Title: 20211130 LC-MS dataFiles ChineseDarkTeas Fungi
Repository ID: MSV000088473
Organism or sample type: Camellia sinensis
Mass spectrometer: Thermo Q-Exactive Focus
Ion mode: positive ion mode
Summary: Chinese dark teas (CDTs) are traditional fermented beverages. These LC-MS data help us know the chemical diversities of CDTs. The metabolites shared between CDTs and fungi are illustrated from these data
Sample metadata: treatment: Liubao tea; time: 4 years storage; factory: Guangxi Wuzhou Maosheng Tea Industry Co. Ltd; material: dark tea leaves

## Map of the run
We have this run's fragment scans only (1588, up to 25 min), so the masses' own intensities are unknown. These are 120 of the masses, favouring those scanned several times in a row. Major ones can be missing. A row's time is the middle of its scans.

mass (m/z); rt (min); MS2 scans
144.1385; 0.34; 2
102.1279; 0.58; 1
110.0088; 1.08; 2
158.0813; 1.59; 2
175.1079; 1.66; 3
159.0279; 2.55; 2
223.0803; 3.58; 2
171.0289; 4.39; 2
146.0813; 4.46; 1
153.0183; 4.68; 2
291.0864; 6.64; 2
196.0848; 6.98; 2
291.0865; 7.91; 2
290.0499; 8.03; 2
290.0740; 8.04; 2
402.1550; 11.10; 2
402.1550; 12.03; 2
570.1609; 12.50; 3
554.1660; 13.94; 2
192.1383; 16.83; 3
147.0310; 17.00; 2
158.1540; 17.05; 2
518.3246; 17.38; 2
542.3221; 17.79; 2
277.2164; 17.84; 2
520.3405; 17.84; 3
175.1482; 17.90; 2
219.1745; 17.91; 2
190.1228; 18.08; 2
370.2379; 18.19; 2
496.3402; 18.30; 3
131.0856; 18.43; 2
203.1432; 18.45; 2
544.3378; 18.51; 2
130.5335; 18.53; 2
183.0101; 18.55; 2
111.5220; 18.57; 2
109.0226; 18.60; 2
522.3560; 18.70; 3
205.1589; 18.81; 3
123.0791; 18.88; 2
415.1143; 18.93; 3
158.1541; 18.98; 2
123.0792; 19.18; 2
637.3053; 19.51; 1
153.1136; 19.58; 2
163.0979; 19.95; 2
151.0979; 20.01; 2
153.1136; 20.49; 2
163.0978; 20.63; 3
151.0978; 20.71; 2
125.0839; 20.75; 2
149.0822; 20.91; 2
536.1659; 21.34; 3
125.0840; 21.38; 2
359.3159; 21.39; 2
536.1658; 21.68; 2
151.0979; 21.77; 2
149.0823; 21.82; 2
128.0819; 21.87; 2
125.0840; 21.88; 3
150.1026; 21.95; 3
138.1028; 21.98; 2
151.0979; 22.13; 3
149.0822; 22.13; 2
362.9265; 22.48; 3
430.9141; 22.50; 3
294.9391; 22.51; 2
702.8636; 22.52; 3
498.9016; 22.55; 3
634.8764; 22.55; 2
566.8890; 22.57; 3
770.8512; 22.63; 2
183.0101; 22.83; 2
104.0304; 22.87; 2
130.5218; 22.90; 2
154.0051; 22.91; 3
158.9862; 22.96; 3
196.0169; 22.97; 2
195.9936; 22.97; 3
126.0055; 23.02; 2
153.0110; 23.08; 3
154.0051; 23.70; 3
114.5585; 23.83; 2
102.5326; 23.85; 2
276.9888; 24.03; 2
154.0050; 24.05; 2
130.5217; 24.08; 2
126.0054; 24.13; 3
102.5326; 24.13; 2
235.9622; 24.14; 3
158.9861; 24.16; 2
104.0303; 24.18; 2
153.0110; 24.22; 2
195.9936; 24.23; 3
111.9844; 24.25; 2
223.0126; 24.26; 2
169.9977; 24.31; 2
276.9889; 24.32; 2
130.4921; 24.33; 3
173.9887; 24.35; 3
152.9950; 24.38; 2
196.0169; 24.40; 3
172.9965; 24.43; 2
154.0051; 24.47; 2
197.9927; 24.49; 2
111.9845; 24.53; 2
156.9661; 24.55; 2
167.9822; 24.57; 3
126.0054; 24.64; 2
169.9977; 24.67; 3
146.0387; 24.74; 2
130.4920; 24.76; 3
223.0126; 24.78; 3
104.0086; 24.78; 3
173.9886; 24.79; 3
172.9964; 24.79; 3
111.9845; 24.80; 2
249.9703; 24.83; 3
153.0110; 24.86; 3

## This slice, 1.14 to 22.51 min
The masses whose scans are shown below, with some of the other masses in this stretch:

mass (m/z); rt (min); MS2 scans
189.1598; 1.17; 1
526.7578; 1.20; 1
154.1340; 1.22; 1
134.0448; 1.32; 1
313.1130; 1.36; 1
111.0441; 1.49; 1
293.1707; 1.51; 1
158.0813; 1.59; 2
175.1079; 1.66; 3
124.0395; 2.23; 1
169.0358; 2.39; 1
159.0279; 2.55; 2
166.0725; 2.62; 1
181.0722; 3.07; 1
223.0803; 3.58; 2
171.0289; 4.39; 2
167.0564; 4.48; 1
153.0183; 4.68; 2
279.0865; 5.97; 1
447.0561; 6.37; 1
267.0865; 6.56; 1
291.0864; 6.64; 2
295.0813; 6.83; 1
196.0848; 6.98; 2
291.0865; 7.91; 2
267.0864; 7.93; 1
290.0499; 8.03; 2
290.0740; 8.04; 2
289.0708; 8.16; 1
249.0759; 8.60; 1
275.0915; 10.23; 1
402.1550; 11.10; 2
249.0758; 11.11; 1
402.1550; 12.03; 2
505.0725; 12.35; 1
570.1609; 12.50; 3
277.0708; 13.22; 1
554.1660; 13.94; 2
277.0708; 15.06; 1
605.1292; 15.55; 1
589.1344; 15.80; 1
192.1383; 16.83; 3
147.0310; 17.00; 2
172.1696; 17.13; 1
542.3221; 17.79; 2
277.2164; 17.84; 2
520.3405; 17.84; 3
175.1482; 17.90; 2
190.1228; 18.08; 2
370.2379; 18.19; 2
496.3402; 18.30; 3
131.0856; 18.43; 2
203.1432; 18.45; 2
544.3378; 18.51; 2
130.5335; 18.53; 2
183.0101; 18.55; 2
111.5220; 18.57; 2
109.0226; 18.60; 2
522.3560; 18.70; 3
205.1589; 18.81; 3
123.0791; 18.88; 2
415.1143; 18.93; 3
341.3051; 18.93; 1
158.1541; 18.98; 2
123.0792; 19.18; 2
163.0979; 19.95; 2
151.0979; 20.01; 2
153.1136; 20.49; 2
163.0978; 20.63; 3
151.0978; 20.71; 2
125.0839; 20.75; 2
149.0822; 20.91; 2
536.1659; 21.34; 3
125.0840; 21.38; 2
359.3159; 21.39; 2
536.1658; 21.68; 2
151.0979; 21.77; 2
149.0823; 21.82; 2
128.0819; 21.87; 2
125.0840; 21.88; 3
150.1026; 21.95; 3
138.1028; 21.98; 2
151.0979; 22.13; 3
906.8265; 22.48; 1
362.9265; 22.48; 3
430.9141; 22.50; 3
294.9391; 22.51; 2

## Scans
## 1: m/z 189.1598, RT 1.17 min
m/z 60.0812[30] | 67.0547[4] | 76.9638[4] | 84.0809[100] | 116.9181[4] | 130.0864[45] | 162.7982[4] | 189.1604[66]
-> Ion formula C9H21N2O2+; adduct and structure open. Confidence 1.00. Class: Carboxylic acids and derivatives.
Fragment ions:
  60.0812: C3H10N+
  67.0547: C5H7+
  84.0809: C5H10N+
  130.0864: C6H12NO2+
  189.1604: precursor

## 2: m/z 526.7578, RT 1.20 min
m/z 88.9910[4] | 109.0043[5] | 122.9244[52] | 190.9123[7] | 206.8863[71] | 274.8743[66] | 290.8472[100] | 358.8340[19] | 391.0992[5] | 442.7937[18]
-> Reads as inorganic or metal-containing ion. Confidence 0.80.

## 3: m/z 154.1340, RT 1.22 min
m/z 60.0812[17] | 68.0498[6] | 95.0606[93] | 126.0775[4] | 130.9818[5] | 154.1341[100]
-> Ion formula C8H16N3+; adduct and structure open. Possibly formed in the source. Confidence 1.00.
Fragment ions:
  60.0812: C3H10N+
  68.0498: C4H6N+
  95.0606: C5H7N2+
  154.1341: precursor

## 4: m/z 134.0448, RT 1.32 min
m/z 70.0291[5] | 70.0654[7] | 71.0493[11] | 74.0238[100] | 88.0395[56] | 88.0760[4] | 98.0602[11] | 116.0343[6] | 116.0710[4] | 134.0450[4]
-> Ion formula C4H8NO4+; adduct and structure open. Confidence 1.00. Class: Carboxylic acids and derivatives.
Fragment ions:
  70.0291: C3H4NO+
  74.0238: C2H4NO2+
  88.0395: C3H6NO2+
  116.0343: C4H6NO3+
  134.0450: precursor

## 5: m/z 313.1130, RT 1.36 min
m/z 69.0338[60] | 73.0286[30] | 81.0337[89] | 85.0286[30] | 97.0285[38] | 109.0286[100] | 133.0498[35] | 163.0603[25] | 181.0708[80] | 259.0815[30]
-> Likely formula C11H20O10 ([M+H]+, ion C11H21O10+). Confidence 0.99. Class: Organooxygen compounds.
Fragment ions:
  69.0338: C4H5O+
  73.0286: C3H5O2+
  81.0337: C5H5O+
  85.0286: C4H5O2+
  97.0285: C5H5O2+
  109.0286: C6H5O2+
  133.0498: C5H9O4+
  163.0603: C6H11O5+
  181.0708: C6H13O6+
  259.0815: C11H15O7+
Candidates for C11H20O10 [M+H]+, with the chance of each:
  2-O-(beta-Arabinopyranosyl)-myoinositol, OC1COC(OC2C(O)C(O)C(O)C(O)C2O)C(O)C1O (0.21)
  Vicianose, OC1COC(OCC2OC(O)C(O)C(O)C2O)C(O)C1O (0.07)
  other (0.72)

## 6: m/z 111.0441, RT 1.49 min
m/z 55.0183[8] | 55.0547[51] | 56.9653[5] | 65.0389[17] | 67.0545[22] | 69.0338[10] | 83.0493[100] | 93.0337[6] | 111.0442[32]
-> Ion formula C6H7O2+; adduct and structure open. Possibly formed in the source. Confidence 1.00.
Fragment ions:
  55.0183: C3H3O+
  55.0547: C4H7+
  65.0389: C5H5+
  67.0545: C5H7+
  69.0338: C4H5O+
  83.0493: C5H7O+
  93.0337: C6H5O+
  111.0442: precursor

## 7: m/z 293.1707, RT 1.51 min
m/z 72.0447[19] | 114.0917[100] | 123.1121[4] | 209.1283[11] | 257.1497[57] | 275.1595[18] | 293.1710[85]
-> Likely formula C12H24N2O6 ([M+H]+, ion C12H25N2O6+). Confidence 0.99.
Fragment ions:
  72.0447: C3H6NO+
  114.0917: C6H12NO+
  209.1283: C11H17N2O2+
  257.1497: C12H21N2O4+
  293.1710: precursor

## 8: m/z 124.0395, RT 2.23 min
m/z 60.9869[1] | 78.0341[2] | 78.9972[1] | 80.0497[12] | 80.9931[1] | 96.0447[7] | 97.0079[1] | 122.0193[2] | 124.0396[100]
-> Ion formula C6H6NO2+; adduct and structure open. Confidence 1.00. Class: Pyridines and derivatives.
Fragment ions:
  78.0341: C5H4N+
  80.0497: C5H6N+
  96.0447: C5H6NO+
  124.0396: precursor

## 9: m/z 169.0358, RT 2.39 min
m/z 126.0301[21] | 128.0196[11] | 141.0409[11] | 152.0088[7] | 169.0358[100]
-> Tentatively Uric acid, O=c1[nH]c(=O)c2[nH]c(O)nc2[nH]1 (C5H4N4O3, [M+H]+). Confidence 0.68.
Fragment ions:
  126.0301: C4H4N3O2+
  141.0409: C4H5N4O2+
  169.0358: precursor
Candidates for C5H4N4O3 [M+H]+, with the chance of each:
  Uric acid, O=c1[nH]c(=O)c2[nH]c(O)nc2[nH]1 (0.68)
  2,4-dihydro-1H-pyrazolo[4,3-d]pyrimidine-3,5,7-trione, O=c1[nH]c(=O)c2[nH][nH]c(=O)c2[nH]1 (0.07)
  other (0.25)

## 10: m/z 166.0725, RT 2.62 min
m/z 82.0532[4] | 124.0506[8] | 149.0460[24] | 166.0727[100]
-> Likely formula C6H7N5O ([M+H]+, ion C6H8N5O+). Confidence 0.99.
Fragment ions:
  124.0506: C5H6N3O+
  149.0460: C6H5N4O+
  166.0727: precursor
Candidates for C6H7N5O [M+H]+, with the chance of each:
  7-MeG, Cn1cnc2nc(N)nc(O)c21 (0.38)
  9-Methylguanine, Cn1cnc2c(O)nc(N)nc21 (0.10)
  1-Methylguanine, Cn1c(N)nc2nc[nH]c2c1=O (0.05)
  other (0.47)

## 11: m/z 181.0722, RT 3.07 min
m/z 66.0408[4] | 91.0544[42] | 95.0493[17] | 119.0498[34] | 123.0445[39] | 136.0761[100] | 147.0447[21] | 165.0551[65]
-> Fragments with one fitting formula: 136.0761 C8H10NO+, 123.0445 C7H7O2+, 91.0544 C7H7+.

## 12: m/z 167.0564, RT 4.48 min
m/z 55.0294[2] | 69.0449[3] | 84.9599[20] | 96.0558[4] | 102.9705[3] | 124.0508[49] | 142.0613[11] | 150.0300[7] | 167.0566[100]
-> Likely formula C6H6N4O2 ([M+H]+, ion C6H7N4O2+). Confidence 1.00. Class: Imidazopyrimidines.
Fragment ions:
  55.0294: C2H3N2+
  69.0449: C3H5N2+
  96.0558: C4H6N3+
  124.0508: C5H6N3O+
  150.0300: C6H4N3O2+
  167.0566: precursor
Candidates for C6H6N4O2 [M+H]+, with the chance of each:
  7-methylxanthine, Cn1cnc2nc(O)nc(O)c21 (0.26)
  8-Methylxanthine, Cc1nc2[nH]c(=O)[nH]c(=O)c2[nH]1 (0.09)
  9-Methylxanthine, Cn1cnc2c(=O)[nH]c(=O)[nH]c21 (0.05)
  5-amino-3-methylimidazo[4,5-d][1,3]oxazin-7-one, Cn1cnc2c(=O)oc(N)nc21 (0.03)
  other (0.57)

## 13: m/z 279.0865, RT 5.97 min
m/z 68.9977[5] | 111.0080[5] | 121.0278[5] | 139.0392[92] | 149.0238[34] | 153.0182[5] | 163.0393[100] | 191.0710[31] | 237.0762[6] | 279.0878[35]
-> Best structure, with high confidence: planchol A, CC12OC(=O)CC1C1Oc3cc(O)cc(O)c3CC1O2 (C14H14O6, [M+H]+). Confidence 0.97. Class: Benzopyrans.
Fragment ions:
  68.9977: C3HO2+
  111.0080: C5H3O3+
  121.0278: C7H5O2+
  139.0392: C7H7O3+
  149.0238: C8H5O3+
  153.0182: C7H5O4+
  163.0393: C9H7O3+
  191.0710: C11H11O3+
  237.0762: C12H13O5+
  279.0878: precursor
Candidates for C14H14O6 [M+H]+, with the chance of each:
  planchol A, CC12OC(=O)CC1C1Oc3cc(O)cc(O)c3CC1O2 (0.97)
  other (0.03)

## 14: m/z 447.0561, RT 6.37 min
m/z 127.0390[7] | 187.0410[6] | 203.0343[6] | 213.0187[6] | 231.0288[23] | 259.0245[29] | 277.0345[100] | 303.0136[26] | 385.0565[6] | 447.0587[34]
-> Ion formula C20H15O12+; adduct and structure open. Confidence 0.99. Class: Tannins.
Fragment ions:
  127.0390: C6H7O3+
  203.0343: C11H7O4+
  231.0288: C12H7O5+
  259.0245: C13H7O6+
  277.0345: C13H9O7+
  385.0565: C19H13O9+
  447.0587: precursor

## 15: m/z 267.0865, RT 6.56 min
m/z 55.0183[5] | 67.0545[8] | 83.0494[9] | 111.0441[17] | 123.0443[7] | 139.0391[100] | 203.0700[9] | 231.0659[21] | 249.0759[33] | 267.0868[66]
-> Ion formula C13H15O6+; adduct and structure open. Confidence 1.00.
Fragment ions:
  55.0183: C3H3O+
  67.0545: C5H7+
  83.0494: C5H7O+
  111.0441: C6H7O2+
  123.0443: C7H7O2+
  139.0391: C7H7O3+
  203.0700: C12H11O3+
  231.0659: C13H11O4+
  249.0759: C13H13O5+
  267.0868: precursor

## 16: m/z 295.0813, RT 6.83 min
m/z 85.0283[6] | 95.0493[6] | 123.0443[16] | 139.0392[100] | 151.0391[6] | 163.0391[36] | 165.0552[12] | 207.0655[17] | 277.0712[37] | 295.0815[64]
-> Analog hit: teadenol A | C=C1C=C(C(=O)O)OC2Cc3c(O)cc(O)cc3OC12 | [M+H]+ | delta +18.0106 | +H2O. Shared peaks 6, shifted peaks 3. Ion formula C14H15O7+. Treat the relationship as a lead only.
Fragment ions:
  95.0493: C6H7O+
  123.0443: C7H7O2+
  139.0392: C7H7O3+
  151.0391: C8H7O3+
  163.0391: C9H7O3+
  165.0552: C9H9O3+
  277.0712: C14H13O6+
  295.0815: precursor

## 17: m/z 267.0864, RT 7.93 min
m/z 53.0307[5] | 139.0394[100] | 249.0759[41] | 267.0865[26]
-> Ion formula probably C13H15O6+. Confidence 0.90.
Fragment ions:
  139.0394: C7H7O3+
  249.0759: C13H13O5+
  267.0865: precursor

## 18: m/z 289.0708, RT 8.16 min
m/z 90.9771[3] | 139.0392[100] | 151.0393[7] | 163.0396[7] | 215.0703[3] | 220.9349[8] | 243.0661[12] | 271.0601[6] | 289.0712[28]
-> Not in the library, but it fragments like teadenol A (C=C1C=C(C(=O)O)OC2Cc3c(O)cc(O)cc3OC12) offset by +12.0000 = +C. (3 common, 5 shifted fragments) Formula C15H12O6, [M+H]+. Treat the relationship as a lead only.
Fragment ions:
  139.0392: C7H7O3+
  151.0393: C8H7O3+
  163.0396: C9H7O3+
  215.0703: C13H11O3+
  243.0661: C14H11O4+
  271.0601: C15H11O5+
  289.0712: precursor

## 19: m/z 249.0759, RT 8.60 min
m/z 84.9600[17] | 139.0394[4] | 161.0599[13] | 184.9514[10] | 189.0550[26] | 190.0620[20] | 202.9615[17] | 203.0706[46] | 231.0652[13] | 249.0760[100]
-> Likely formula C13H12O5 ([M+H]+, ion C13H13O5+). Confidence 0.98.
Fragment ions:
  139.0394: C7H7O3+
  161.0599: C10H9O2+
  189.0550: C11H9O3+
  190.0620: C11H10O3+•
  203.0706: C12H11O3+
  231.0652: C13H11O4+
  249.0760: precursor

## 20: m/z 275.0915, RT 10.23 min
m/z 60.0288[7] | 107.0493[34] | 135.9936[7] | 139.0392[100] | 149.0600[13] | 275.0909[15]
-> Tentatively Afzelechin, Oc1ccc(C2Oc3cc(O)cc(O)c3CC2O)cc1 (C15H14O5, [M+H]+). Confidence 0.68. Class: Flavonoids.
Fragment ions:
  107.0493: C7H7O+
  139.0392: C7H7O3+
  149.0600: C9H9O2+
  275.0909: precursor
Candidates for C15H14O5 [M+H]+, with the chance of each:
  Afzelechin, Oc1ccc(C2Oc3cc(O)cc(O)c3CC2O)cc1 (0.68)
  other (0.32)

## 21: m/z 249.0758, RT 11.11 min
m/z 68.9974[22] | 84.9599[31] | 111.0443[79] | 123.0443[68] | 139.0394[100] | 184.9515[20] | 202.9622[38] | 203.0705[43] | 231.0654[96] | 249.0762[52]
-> Likely formula C13H12O5 ([M+H]+, ion C13H13O5+). Confidence 0.99.
Fragment ions:
  68.9974: C3HO2+
  111.0443: C6H7O2+
  123.0443: C7H7O2+
  139.0394: C7H7O3+
  203.0705: C12H11O3+
  231.0654: C13H11O4+
  249.0762: precursor
Candidates for C13H12O5 [M+H]+, with the chance of each:
  xanthocerin, CC1=CC(=O)OC2Cc3c(O)cc(O)cc3OC12 (0.35)
  other (0.65)

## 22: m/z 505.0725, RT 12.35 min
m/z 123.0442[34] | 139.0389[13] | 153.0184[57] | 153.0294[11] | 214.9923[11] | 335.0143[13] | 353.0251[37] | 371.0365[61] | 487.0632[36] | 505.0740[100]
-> Losses from the precursor: H2O to 487.0632. Fragments with one fitting formula: 153.0294 C6H5N2O3+, 139.0389 C7H7O3+, 123.0442 C7H7O2+.

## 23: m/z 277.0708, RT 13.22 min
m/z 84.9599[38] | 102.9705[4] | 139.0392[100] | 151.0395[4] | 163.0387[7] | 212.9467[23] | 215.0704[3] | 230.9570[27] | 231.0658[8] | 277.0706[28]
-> Ion formula C14H13O6+; adduct and structure open. Confidence 1.00. Class: Benzopyrans.
Fragment ions:
  139.0392: C7H7O3+
  163.0387: C9H7O3+
  231.0658: C13H11O4+
  277.0706: precursor

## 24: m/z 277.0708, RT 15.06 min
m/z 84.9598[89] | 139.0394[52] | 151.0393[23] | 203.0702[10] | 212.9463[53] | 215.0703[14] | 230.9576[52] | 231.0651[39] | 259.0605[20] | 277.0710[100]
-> Ion formula C14H13O6+; adduct and structure open.

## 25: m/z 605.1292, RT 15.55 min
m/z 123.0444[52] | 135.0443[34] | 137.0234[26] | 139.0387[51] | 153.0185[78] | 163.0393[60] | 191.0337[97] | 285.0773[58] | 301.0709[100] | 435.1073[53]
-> Likely formula C31H24O13 ([M+H]+, ion C31H25O13+). Confidence 0.96. Class: Flavonoids.
Fragment ions:
  123.0444: C7H7O2+
  135.0443: C8H7O2+
  137.0234: C7H5O3+
  139.0387: C7H7O3+
  153.0185: C7H5O4+
  163.0393: C9H7O3+
  191.0337: C10H7O4+
  285.0773: C16H13O5+
  301.0709: C16H13O6+
  435.1073: C24H19O8+
Candidates for C31H24O13 [M+H]+, with the chance of each:
  O=C1CC(c2ccc(O)c(O)c2)c2c(cc(O)c3c2OC(c2ccc(O)c(O)c2)C(OC(=O)c2cc(O)c(O)c(O)c2)C3)O1 (in silico) (0.13)
  O=C1CC(c2ccc(O)c(O)c2)c2c(O)cc3c(c2O1)CC(OC(=O)c1cc(O)c(O)c(O)c1)C(c1ccc(O)c(O)c1)O3 (in silico) (0.04)
  other (0.83)

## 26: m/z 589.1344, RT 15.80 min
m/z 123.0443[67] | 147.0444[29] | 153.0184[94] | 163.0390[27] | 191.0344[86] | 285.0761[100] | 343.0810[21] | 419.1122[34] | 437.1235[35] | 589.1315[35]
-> Likely formula C31H24O12 ([M+H]+, ion C31H25O12+). Confidence 0.99. Class: Flavonoids.
Fragment ions:
  123.0443: C7H7O2+
  147.0444: C9H7O2+
  153.0184: C7H5O4+
  163.0390: C9H7O3+
  191.0344: C10H7O4+
  285.0761: C16H13O5+
  343.0810: C18H15O7+
  419.1122: C24H19O7+
  437.1235: C24H21O8+
  589.1315: precursor

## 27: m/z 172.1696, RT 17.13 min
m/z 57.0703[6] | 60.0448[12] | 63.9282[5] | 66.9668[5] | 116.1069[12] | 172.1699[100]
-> Likely formula C10H21NO ([M+H]+, ion C10H22NO+). Confidence 0.93.
Fragment ions:
  57.0703: C4H9+
  60.0448: C2H6NO+
  116.1069: C6H14NO+
  172.1699: precursor
Candidates for C10H21NO [M+H]+, with the chance of each:
  N,N-Dibutylacetamide, CCCCN(CCCC)C(C)=O (0.12)
  other (0.88)

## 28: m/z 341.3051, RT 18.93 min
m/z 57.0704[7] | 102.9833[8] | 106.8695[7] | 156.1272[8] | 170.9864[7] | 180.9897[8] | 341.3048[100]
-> Ion formula C21H41O3+; adduct and structure open. This ion alone may not settle the call.

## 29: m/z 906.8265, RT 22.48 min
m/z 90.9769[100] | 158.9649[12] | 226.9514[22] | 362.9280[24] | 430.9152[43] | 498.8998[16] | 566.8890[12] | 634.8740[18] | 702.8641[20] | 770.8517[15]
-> Reads as salt cluster ion. Confidence 0.80.

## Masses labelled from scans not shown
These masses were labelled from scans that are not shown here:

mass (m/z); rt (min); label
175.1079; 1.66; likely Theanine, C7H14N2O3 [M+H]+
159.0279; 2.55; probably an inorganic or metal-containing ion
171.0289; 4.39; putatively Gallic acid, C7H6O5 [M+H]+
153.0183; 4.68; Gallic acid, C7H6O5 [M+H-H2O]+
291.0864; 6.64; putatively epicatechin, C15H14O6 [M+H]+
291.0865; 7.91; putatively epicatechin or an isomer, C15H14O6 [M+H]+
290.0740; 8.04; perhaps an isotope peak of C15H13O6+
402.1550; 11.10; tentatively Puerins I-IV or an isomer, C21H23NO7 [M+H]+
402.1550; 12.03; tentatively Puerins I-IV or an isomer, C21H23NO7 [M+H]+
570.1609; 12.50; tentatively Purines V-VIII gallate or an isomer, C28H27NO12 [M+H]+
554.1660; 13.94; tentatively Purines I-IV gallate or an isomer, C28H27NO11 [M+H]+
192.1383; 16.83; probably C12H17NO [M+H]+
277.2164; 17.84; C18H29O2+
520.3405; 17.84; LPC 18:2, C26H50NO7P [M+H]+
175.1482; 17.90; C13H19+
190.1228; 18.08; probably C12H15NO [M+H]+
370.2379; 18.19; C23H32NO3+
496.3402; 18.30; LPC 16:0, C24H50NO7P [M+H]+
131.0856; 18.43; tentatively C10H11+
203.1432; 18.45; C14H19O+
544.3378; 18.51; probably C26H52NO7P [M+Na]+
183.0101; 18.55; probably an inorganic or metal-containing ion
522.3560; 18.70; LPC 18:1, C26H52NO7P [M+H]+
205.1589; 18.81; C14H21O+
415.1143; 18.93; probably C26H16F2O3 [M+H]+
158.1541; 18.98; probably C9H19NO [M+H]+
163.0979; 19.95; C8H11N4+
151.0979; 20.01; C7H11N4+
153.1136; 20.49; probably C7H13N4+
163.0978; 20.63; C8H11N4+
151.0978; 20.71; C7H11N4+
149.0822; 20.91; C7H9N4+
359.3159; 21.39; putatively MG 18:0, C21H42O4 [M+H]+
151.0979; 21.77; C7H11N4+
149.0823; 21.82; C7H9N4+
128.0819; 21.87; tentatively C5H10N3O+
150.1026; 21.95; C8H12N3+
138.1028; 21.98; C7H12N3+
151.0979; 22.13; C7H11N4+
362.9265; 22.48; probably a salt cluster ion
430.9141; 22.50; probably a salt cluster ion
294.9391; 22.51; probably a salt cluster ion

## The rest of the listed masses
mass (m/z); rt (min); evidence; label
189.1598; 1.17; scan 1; C9H21N2O2+
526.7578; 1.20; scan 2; probably an inorganic or metal-containing ion
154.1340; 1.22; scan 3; C8H16N3+
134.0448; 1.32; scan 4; C4H8NO4+
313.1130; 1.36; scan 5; probably C11H20O10 [M+H]+
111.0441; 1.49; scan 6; C6H7O2+
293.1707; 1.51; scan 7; probably C12H24N2O6 [M+H]+
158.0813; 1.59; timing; probably [M+H-NH3]+ of the molecule that gives 175.1079 (likely Theanine)
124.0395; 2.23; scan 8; C6H6NO2+
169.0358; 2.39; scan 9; tentatively Uric acid, C5H4N4O3 [M+H]+
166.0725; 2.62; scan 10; probably C6H7N5O [M+H]+
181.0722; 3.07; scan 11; no label
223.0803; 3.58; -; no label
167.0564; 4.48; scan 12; probably C6H6N4O2 [M+H]+
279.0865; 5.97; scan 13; planchol A, C14H14O6 [M+H]+
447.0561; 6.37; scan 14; C20H15O12+
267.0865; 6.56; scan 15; C13H15O6+
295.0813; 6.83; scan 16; C14H15O7+
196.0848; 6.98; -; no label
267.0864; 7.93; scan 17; tentatively C13H15O6+
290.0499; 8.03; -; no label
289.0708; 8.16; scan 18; probably C15H12O6 [M+H]+
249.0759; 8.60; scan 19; probably C13H12O5 [M+H]+
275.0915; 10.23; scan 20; tentatively Afzelechin, C15H14O5 [M+H]+
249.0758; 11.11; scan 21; probably C13H12O5 [M+H]+
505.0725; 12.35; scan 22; no label
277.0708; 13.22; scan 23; C14H13O6+
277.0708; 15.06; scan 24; probably C14H13O6+
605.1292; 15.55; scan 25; probably C31H24O13 [M+H]+
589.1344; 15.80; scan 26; probably C31H24O12 [M+H]+
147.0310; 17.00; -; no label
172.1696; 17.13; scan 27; probably C10H21NO [M+H]+
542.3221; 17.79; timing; probably [M+Na]+ of the molecule that gives 520.3405 (LPC 18:2)
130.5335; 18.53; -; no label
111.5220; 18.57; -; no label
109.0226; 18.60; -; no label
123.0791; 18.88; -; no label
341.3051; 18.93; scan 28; probably C21H41O3+
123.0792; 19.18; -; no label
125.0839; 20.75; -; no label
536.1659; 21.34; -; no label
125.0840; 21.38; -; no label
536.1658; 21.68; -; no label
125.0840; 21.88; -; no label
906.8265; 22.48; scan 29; probably a salt cluster ion

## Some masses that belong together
- At 1.66 min, 2 masses probably come from one molecule, likely Theanine (C7H14N2O3): 175.1079 [M+H]+ and 158.0813 [M+H-NH3]+.
- At 17.84 min, 2 masses probably come from one molecule, LPC 18:2 (C26H50NO7P): 520.3405 [M+H]+ and 542.3221 [M+Na]+.